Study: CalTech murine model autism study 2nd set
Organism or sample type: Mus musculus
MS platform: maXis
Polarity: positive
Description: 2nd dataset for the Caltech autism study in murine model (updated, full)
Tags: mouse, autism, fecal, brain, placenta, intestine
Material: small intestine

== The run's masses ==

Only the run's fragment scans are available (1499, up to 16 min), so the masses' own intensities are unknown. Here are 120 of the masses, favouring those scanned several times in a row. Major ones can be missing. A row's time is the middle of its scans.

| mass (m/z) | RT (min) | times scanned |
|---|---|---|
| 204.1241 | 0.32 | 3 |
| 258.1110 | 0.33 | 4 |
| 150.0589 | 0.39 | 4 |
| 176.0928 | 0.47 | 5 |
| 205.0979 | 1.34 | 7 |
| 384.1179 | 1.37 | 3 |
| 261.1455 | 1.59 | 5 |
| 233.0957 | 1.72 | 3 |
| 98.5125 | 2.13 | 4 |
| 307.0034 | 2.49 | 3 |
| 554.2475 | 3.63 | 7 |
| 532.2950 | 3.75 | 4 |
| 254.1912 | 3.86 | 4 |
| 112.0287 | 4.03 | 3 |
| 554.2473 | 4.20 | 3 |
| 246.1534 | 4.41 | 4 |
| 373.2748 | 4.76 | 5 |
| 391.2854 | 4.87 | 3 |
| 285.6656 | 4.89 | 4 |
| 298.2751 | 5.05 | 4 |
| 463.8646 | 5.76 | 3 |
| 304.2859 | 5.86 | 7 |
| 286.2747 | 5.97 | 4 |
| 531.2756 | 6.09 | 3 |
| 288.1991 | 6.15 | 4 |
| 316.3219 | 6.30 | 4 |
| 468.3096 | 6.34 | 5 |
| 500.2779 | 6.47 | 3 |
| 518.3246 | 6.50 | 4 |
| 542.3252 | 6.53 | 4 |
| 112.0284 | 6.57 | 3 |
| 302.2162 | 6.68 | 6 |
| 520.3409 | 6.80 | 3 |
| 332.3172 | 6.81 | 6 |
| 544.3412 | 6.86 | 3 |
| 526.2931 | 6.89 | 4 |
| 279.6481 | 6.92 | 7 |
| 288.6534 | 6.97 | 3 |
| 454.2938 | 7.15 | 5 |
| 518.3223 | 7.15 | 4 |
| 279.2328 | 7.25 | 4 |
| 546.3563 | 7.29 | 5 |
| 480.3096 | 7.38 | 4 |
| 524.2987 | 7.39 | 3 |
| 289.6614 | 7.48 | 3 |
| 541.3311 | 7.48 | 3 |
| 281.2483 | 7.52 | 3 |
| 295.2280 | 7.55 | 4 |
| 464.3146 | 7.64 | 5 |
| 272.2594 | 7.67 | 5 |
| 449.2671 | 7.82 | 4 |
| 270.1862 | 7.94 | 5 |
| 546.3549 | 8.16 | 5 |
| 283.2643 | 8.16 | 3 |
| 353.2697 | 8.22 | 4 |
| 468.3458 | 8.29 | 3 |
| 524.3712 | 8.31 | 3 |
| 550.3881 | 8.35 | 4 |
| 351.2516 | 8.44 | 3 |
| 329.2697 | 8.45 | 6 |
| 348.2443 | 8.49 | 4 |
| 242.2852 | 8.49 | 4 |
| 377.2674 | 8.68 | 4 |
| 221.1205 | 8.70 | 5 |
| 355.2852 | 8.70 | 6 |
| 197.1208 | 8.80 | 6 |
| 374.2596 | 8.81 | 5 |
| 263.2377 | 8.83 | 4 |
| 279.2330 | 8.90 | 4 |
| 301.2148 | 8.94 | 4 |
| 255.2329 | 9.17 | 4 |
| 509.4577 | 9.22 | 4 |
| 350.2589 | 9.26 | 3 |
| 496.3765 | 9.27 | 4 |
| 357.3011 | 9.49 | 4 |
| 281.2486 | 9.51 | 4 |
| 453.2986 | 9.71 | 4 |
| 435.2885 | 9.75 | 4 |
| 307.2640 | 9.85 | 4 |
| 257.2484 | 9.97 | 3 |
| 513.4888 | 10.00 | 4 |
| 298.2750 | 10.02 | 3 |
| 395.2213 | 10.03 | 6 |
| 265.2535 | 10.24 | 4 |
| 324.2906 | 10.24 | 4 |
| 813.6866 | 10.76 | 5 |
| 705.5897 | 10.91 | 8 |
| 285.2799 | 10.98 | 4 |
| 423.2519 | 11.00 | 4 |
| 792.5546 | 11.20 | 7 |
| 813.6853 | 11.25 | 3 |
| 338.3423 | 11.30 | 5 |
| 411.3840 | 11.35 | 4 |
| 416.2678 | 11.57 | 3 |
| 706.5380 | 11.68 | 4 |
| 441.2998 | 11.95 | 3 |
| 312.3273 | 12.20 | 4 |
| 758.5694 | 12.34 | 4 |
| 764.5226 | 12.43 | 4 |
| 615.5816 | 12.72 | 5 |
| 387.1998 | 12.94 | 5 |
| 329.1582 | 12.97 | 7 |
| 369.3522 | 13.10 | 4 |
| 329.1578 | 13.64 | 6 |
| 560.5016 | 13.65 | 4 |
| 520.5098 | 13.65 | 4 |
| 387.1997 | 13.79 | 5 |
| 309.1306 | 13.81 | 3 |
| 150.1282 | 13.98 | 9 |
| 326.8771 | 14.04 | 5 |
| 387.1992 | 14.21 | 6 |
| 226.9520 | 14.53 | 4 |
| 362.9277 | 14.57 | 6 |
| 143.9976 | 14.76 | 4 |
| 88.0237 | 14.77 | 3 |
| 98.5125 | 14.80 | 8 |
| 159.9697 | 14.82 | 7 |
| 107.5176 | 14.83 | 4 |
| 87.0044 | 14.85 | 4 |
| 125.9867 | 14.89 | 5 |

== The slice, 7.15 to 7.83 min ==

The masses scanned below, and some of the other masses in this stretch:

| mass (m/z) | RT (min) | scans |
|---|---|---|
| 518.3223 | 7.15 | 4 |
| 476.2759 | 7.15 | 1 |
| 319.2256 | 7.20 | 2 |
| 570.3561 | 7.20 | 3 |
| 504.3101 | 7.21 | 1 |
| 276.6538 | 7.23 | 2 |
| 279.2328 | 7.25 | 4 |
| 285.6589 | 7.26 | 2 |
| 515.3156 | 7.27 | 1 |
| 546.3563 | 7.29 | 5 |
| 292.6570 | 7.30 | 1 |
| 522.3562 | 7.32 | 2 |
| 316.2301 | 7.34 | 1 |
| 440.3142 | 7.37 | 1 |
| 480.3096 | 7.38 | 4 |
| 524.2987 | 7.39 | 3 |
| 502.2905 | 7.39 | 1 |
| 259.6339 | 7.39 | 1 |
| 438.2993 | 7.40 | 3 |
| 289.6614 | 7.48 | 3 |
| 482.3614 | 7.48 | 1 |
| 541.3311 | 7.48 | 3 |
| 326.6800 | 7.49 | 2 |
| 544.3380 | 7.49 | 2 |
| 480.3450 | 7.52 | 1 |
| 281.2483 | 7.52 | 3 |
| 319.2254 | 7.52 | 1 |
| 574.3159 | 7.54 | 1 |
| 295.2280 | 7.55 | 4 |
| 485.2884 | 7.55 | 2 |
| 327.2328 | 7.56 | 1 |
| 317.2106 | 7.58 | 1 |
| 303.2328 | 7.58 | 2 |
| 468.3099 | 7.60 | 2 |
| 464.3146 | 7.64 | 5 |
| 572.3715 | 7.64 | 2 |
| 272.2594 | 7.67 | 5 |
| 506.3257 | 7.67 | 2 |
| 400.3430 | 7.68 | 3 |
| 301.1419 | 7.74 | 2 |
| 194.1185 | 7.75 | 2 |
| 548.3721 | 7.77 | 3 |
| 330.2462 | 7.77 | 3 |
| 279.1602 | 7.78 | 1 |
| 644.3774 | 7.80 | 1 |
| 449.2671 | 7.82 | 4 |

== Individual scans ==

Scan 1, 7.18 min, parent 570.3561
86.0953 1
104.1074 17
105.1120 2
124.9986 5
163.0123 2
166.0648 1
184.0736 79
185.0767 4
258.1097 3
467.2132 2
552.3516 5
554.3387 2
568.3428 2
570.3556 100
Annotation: Lipid: LPC 22:5 (C30H52NO7P, [M+H]+).
Fragment ions: 104.1074 = C5H14NO+; 184.0736 = C5H15NO4P+; 570.3556 = C30H53NO7P+ precursor

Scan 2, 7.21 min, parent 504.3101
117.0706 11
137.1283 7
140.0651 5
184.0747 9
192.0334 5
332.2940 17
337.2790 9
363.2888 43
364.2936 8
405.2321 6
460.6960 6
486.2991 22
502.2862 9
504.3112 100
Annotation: Best ion formula, uncertain: C25H47NO7P+. Likely class: Glycerophospholipids.
Fragment ions: 117.0706 = C9H9+; 184.0747 = C5H15NO4P+; 332.2940 = C22H38NO+; 363.2888 = C23H39O3+; 486.2991 = C25H45NO6P+; 504.3112 = C25H47NO7P+ precursor

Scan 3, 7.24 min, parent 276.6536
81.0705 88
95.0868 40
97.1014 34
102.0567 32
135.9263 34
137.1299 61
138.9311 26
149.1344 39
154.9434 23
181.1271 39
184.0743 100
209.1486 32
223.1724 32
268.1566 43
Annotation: Unknown.

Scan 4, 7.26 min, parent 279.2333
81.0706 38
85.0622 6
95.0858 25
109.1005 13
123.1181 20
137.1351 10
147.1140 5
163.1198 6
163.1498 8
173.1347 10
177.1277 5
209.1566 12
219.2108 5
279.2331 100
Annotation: Composition C18H31O2+; not identified further.
Fragment ions: 81.0706 = C6H9+; 95.0858 = C7H11+; 109.1005 = C8H13+; 123.1181 = C9H15+; 177.1277 = C12H17O+; 219.2108 = C16H27+; 279.2331 = C18H31O2+ precursor

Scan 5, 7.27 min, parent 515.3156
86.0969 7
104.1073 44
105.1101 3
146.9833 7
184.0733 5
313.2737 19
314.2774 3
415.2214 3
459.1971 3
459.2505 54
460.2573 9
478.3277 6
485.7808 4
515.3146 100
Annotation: Small ions: 104.1073 C5H14NO+, 86.0969 C5H12N+. Commonly read as 104.1073 (choline), though other structures fit.

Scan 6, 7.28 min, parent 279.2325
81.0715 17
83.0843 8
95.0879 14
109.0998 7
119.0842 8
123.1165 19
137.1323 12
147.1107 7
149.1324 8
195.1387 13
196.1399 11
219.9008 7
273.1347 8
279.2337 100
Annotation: Composition C18H31O2+; not identified further.

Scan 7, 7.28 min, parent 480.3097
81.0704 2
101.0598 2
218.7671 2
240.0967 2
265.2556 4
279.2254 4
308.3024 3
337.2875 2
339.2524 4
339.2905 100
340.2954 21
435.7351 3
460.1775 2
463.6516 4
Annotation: Level 3: LPE 18:1 | C23H46NO7P | [M+H]+.
Fragment ions: 339.2524 = C20H35O4+; 339.2905 = C21H39O3+

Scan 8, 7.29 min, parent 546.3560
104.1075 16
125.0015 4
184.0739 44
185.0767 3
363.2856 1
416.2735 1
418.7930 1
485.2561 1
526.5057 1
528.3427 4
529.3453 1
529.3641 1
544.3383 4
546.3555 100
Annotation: Level 3: LPC 20:3 | C28H52NO7P | [M+H]+.
Fragment ions: 104.1075 = C5H14NO+; 184.0739 = C5H15NO4P+; 546.3555 = C28H53NO7P+ precursor

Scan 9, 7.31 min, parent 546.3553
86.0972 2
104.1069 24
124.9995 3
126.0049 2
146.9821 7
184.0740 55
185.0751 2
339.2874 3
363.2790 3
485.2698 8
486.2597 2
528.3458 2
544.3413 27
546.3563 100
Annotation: C28H53NO7P+; most likely C28H52NO7P as [M+H]+. No structure assigned.
Fragment ions: 104.1069 = C5H14NO+; 124.9995 = C2H6O4P+; 184.0740 = C5H15NO4P+; 528.3458 = C28H51NO6P+; 546.3563 = C28H53NO7P+ precursor

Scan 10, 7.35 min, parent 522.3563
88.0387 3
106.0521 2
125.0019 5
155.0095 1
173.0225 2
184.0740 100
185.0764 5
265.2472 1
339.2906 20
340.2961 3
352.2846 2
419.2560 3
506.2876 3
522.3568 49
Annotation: Composition C26H53NO7P+; not identified further. Likely class: Glycerophospholipids.
Fragment ions: 184.0740 = C5H15NO4P+; 339.2906 = C21H39O3+; 522.3568 = C26H53NO7P+ precursor

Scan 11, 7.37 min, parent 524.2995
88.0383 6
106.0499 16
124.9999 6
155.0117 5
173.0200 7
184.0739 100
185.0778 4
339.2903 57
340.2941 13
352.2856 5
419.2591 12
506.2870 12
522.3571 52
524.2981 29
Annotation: C24H47NO9P+; most likely C24H46NO9P as [M+H]+. No structure assigned. Likely class: Glycerophospholipids.
Fragment ions: 106.0499 = C3H8NO3+; 124.9999 = C2H6O4P+; 155.0117 = C3H8O5P+; 184.0739 = C5H15NO4P+; 339.2903 = C21H39O3+; 352.2856 = C21H38NO3+; 506.2870 = C24H45NO8P+; 524.2981 = C24H47NO9P+ precursor

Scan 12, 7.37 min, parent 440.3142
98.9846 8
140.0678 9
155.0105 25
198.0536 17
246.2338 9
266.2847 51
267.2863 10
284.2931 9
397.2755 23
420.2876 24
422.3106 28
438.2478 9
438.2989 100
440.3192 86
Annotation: Candidate ion formulas, none certain: C21H47NO6P+, score 0.31.

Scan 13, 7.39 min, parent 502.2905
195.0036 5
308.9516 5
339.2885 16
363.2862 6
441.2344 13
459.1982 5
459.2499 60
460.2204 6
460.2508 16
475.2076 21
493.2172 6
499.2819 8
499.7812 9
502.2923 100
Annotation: Appears at about the same time as scan 7, and the two masses fit one molecule, C23H46NO7P, as [M+H]+ there and [M+Na]+ here. So this ion is probably C23H46NNaO7P+.
Fragment ions: 195.0036 = C3H9NaO6P+; 363.2862 = C21H40NaO3+; 459.2499 = C21H41NaO7P+; 502.2923 = C23H46NNaO7P+ precursor

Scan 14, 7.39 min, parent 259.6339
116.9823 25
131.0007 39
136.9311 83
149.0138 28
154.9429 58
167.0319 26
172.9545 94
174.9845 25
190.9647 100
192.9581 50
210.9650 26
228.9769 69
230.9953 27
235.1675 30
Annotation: Reads as inorganic or metal-containing ion.

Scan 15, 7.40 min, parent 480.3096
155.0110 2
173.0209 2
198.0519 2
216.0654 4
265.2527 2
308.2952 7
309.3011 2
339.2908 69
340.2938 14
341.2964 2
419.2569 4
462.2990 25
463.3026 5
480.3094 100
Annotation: LPE 18:1, C23H46NO7P, [M+H]+; lysophosphatidylethanolamine by its class-specific fragments. Double-bond position and branching are not determined.
Fragment ions: 308.2952 = C20H38NO+; 339.2908 = C21H39O3+; 419.2569 = C21H40O6P+; 462.2990 = C23H45NO6P+; 480.3094 = C23H47NO7P+ precursor

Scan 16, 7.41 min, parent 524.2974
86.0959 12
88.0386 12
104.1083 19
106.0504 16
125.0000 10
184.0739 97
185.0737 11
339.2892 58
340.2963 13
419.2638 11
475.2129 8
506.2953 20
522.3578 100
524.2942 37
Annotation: Composition C24H47NO9P+; not identified further. Likely class: Glycerophospholipids.
Fragment ions: 86.0959 = C5H12N+; 88.0386 = C3H6NO2+; 106.0504 = C3H8NO3+; 125.0000 = C2H6O4P+; 184.0739 = C5H15NO4P+; 339.2892 = C21H39O3+; 524.2942 = C24H47NO9P+ precursor

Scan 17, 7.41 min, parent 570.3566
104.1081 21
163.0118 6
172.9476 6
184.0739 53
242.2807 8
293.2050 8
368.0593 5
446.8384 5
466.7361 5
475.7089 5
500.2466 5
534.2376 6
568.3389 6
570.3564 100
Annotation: Lipid: LPC 22:5 (C30H52NO7P, [M+H]+). Double-bond position and branching are not determined.
Fragment ions: 104.1081 = C5H14NO+; 184.0739 = C5H15NO4P+; 570.3564 = C30H53NO7P+ precursor

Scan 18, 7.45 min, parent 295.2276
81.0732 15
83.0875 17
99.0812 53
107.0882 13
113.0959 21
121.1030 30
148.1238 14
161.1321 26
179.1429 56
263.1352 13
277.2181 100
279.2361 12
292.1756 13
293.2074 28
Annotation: C18H31O3+; most likely C18H30O3 as [M+H]+. No structure assigned.
Fragment ions: 99.0812 = C6H11O+; 113.0959 = C7H13O+; 161.1321 = C12H17+; 179.1429 = C12H19O+; 277.2181 = C18H29O2+

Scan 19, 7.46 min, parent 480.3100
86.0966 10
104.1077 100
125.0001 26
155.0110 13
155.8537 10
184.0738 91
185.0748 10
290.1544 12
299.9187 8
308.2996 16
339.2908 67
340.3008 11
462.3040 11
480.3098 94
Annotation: Composition C23H47NO7P+; not identified further. Likely class: Glycerophospholipids.
Fragment ions: 86.0966 = C5H12N+; 104.1077 = C5H14NO+; 125.0001 = C2H6O4P+; 155.0110 = C3H8O5P+; 184.0738 = C5H15NO4P+; 339.2908 = C21H39O3+; 480.3098 = C23H47NO7P+ precursor

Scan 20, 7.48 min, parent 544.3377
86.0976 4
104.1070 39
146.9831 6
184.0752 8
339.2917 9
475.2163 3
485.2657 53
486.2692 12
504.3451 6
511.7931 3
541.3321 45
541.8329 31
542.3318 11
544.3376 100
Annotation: C26H52NNaO7P+; most likely C26H52NO7P as [M+Na]+. No structure assigned. Likely class: Glycerophospholipids.
Fragment ions: 86.0976 = C5H12N+; 104.1070 = C5H14NO+; 184.0752 = C12H10NO+; 339.2917 = C21H39O3+; 485.2657 = C23H43NaO7P+

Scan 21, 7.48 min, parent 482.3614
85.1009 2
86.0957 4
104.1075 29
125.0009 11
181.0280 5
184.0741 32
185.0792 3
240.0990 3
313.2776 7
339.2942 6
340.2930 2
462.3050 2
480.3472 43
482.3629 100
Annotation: Composition C24H53NO6P+; not identified further. Likely class: Glycerophospholipids.
Fragment ions: 85.1009 = C6H13+; 86.0957 = C5H12N+; 104.1075 = C5H14NO+; 125.0009 = C2H6O4P+; 184.0741 = C5H15NO4P+; 240.0990 = C8H19NO5P+; 313.2776 = C22H35N+•; 482.3629 = C24H53NO6P+ precursor

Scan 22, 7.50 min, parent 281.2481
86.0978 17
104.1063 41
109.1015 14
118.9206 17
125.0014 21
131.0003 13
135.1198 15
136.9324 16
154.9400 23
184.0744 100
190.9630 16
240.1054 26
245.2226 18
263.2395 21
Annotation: Small ions: 109.1015 C8H13+.

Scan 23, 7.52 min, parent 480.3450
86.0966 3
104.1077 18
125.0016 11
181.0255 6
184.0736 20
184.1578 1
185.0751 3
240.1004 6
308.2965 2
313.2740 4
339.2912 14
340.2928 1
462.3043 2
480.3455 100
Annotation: C24H51NO6P+; most likely C24H50NO6P as [M+H]+. No structure assigned. Likely class: Glycerophospholipids.
Fragment ions: 86.0966 = C5H12N+; 104.1077 = C5H14NO+; 181.0255 = C5H10O5P+; 184.0736 = C5H15NO4P+; 240.1004 = C8H19NO5P+; 308.2965 = C20H38NO+; 313.2740 = C19H37O3+; 339.2912 = C21H39O3+; 480.3455 = C24H51NO6P+ precursor

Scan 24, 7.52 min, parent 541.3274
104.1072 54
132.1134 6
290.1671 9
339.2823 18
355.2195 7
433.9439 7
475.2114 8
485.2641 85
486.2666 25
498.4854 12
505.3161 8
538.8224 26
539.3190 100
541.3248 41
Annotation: Neutral losses: C4H8 to 485.2641. Small ions: 132.1134 C5H14N3O+, 104.1072 C5H14NO+. Commonly read as 104.1072 (choline), though other structures fit.

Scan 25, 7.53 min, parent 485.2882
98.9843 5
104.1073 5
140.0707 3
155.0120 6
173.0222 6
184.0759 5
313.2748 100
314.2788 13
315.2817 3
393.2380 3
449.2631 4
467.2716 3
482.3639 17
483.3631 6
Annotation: A weak lead: LPG 16:0, C22H45O9P, [M+H]+. This scan alone may not settle the call.
Fragment ions: 98.9843 = H4O4P+; 173.0222 = C3H10O6P+; 313.2748 = C19H37O3+

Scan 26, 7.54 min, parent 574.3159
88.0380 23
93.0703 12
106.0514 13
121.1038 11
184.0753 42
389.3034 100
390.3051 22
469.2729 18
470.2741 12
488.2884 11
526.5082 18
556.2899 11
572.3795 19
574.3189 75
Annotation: Small ions: 93.0703 C7H9+.

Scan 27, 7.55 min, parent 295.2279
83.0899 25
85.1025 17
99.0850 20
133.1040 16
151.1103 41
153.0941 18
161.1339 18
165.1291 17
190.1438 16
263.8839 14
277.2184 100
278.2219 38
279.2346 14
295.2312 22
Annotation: Composition C18H31O3+; not identified further. Much of the strong signal is not assigned to this ion.

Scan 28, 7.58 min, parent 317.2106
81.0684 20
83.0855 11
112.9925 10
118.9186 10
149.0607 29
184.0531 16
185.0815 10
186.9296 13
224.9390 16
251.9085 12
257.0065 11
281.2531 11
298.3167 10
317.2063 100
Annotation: Comes out with scan 18, and the two masses fit one molecule, C18H30O3, as [M+H]+ there and [M+Na]+ here. Without that clue: Small ions: 83.0855 C6H11+.

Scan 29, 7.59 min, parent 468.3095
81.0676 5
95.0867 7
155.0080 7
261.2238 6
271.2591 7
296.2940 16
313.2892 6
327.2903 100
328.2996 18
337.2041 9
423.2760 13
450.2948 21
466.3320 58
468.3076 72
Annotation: Lipid: LPE 17:0 (C22H46NO7P, [M+H]+).
Fragment ions: 95.0867 = C7H11+; 327.2903 = C20H39O3+; 468.3076 = C22H47NO7P+ precursor

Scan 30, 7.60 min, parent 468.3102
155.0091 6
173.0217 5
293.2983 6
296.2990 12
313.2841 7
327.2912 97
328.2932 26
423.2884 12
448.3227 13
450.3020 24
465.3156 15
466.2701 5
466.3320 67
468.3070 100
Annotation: Level 3: LPE 17:0 | C22H46NO7P | [M+H]+.
Fragment ions: 173.0217 = C3H10O6P+; 327.2912 = C20H39O3+; 423.2884 = C21H44O6P+; 468.3070 = C22H47NO7P+ precursor

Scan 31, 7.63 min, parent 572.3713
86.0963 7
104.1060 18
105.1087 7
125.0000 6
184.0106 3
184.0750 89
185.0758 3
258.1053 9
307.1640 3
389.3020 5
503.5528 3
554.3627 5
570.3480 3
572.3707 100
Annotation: lysophosphatidylcholine; LPC 22:4; C30H54NO7P; [M+H]+. Double-bond position and branching are not determined.
Fragment ions: 86.0963 = C5H12N+; 125.0000 = C2H6O4P+; 554.3627 = C30H53NO6P+; 572.3707 = C30H55NO7P+ precursor

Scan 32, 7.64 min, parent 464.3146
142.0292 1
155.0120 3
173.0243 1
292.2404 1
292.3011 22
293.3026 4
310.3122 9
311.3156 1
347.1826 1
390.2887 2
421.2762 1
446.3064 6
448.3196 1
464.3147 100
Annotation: C23H47NO6P+; most likely C23H46NO6P as [M+H]+. No structure assigned.
Structure candidates for C23H46NO6P [M+H]+, most likely first: CCCCCC=CCC=CCCCCCCCCNCCOP(=O)(O)OCC(O)CO (in silico) (0.14); none of these (0.86)
Fragment ions: 292.3011 = C20H38N+; 310.3122 = C20H40NO+; 464.3147 = C23H47NO6P+ precursor

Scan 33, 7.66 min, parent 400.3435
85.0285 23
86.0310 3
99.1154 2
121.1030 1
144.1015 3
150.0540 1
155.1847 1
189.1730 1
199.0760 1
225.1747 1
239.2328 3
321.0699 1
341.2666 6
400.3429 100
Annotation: Composition C23H46NO4+; not identified further. Likely class: Fatty Acyls.
Fragment ions: 85.0285 = C4H5O2+; 144.1015 = C7H14NO2+; 400.3429 = C23H46NO4+ precursor

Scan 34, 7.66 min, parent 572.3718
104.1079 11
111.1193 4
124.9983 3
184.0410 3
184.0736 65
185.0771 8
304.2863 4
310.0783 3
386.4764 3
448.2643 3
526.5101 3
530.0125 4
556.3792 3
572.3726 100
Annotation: Level 3: LPC 22:4 | C30H54NO7P | [M+H]+.
Fragment ions: 104.1079 = C5H14NO+; 184.0736 = C5H15NO4P+; 304.2863 = C17H38NO3+; 572.3726 = C30H55NO7P+ precursor

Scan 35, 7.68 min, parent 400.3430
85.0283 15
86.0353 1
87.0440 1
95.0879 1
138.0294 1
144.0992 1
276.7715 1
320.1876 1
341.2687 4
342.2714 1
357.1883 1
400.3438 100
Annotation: Composition C23H46NO4+; not identified further. Likely class: Fatty Acyls. This scan alone may not settle the call.
Fragment ions: 85.0283 = C4H5O2+; 341.2687 = C20H37O4+; 400.3438 = C23H46NO4+ precursor

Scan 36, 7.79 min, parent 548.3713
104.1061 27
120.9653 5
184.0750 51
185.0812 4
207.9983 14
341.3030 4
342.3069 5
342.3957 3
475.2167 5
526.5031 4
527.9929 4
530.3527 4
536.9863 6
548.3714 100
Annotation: Level 3: LPC 20:2 | C28H54NO7P | [M+H]+.

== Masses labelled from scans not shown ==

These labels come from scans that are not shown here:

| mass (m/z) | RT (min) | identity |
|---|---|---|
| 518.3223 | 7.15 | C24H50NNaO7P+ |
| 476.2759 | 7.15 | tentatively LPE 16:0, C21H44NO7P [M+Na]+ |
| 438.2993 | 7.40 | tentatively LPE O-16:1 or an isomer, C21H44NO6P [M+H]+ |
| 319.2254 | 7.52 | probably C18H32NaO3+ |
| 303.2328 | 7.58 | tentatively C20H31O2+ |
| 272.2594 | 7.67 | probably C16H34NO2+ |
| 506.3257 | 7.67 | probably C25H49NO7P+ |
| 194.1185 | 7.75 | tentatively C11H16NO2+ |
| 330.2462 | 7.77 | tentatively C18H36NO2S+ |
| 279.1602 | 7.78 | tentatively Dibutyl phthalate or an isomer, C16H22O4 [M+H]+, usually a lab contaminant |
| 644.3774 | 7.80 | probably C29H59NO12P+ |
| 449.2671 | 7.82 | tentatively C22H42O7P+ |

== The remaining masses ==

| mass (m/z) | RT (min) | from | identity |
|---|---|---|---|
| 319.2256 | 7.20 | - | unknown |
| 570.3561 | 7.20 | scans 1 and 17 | LPC 22:5, C30H52NO7P [M+H]+ |
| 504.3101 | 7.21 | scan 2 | tentatively C25H47NO7P+ |
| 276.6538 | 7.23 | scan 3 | unknown |
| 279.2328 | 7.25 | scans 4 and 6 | C18H31O2+ |
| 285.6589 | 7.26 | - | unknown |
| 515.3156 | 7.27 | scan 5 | unknown |
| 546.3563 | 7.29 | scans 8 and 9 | LPC 20:3, C28H52NO7P [M+H]+ |
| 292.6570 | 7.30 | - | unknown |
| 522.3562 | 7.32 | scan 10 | C26H53NO7P+ |
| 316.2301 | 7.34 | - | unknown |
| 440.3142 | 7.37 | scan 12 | unknown |
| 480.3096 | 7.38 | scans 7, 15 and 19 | LPE 18:1, C23H46NO7P [M+H]+ |
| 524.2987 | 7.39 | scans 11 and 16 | probably C24H46NO9P [M+H]+ |
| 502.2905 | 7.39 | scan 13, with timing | probably [M+Na]+ of the molecule that gives 480.3096 (LPE 18:1) |
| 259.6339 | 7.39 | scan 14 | probably an inorganic or metal-containing ion |
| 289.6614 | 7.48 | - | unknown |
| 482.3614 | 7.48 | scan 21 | C24H53NO6P+ |
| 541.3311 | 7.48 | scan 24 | unknown |
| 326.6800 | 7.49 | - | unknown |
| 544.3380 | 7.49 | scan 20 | probably C26H52NO7P [M+Na]+ |
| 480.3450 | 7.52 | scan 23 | probably C24H50NO6P [M+H]+ |
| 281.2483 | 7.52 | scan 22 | unknown |
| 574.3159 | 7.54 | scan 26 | unknown |
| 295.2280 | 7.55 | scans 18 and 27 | probably C18H30O3 [M+H]+ |
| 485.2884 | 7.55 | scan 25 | tentatively LPG 16:0, C22H45O9P [M+H]+ |
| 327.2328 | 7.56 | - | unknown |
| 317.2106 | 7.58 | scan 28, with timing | probably [M+Na]+ of the molecule that gives 295.2280 (C18H30O3) |
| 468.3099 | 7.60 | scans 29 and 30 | LPE 17:0, C22H46NO7P [M+H]+ |
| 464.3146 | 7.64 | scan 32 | probably C23H46NO6P [M+H]+ |
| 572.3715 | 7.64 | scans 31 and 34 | LPC 22:4, C30H54NO7P [M+H]+ |
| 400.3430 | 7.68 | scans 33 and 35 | C23H46NO4+ |
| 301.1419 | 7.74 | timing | probably [M+Na]+ of the molecule that gives 279.1602 (tentatively Dibutyl phthalate or an isomer), usually a lab contaminant |
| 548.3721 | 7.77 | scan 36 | LPC 20:2, C28H54NO7P [M+H]+ |

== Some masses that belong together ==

- At 7.38 min, 2 masses probably come from one molecule, LPE 18:1 (C23H46NO7P): 480.3096 [M+H]+ and 502.2905 [M+Na]+.
- At 7.55 min, 2 masses probably come from one molecule, C18H30O3: 295.2280 [M+H]+ and 317.2106 [M+Na]+.
- At 7.78 min, 2 masses probably come from one molecule, tentatively Dibutyl phthalate or an isomer (C16H22O4), usually a lab contaminant: 279.1602 [M+H]+ and 301.1419 [M+Na]+.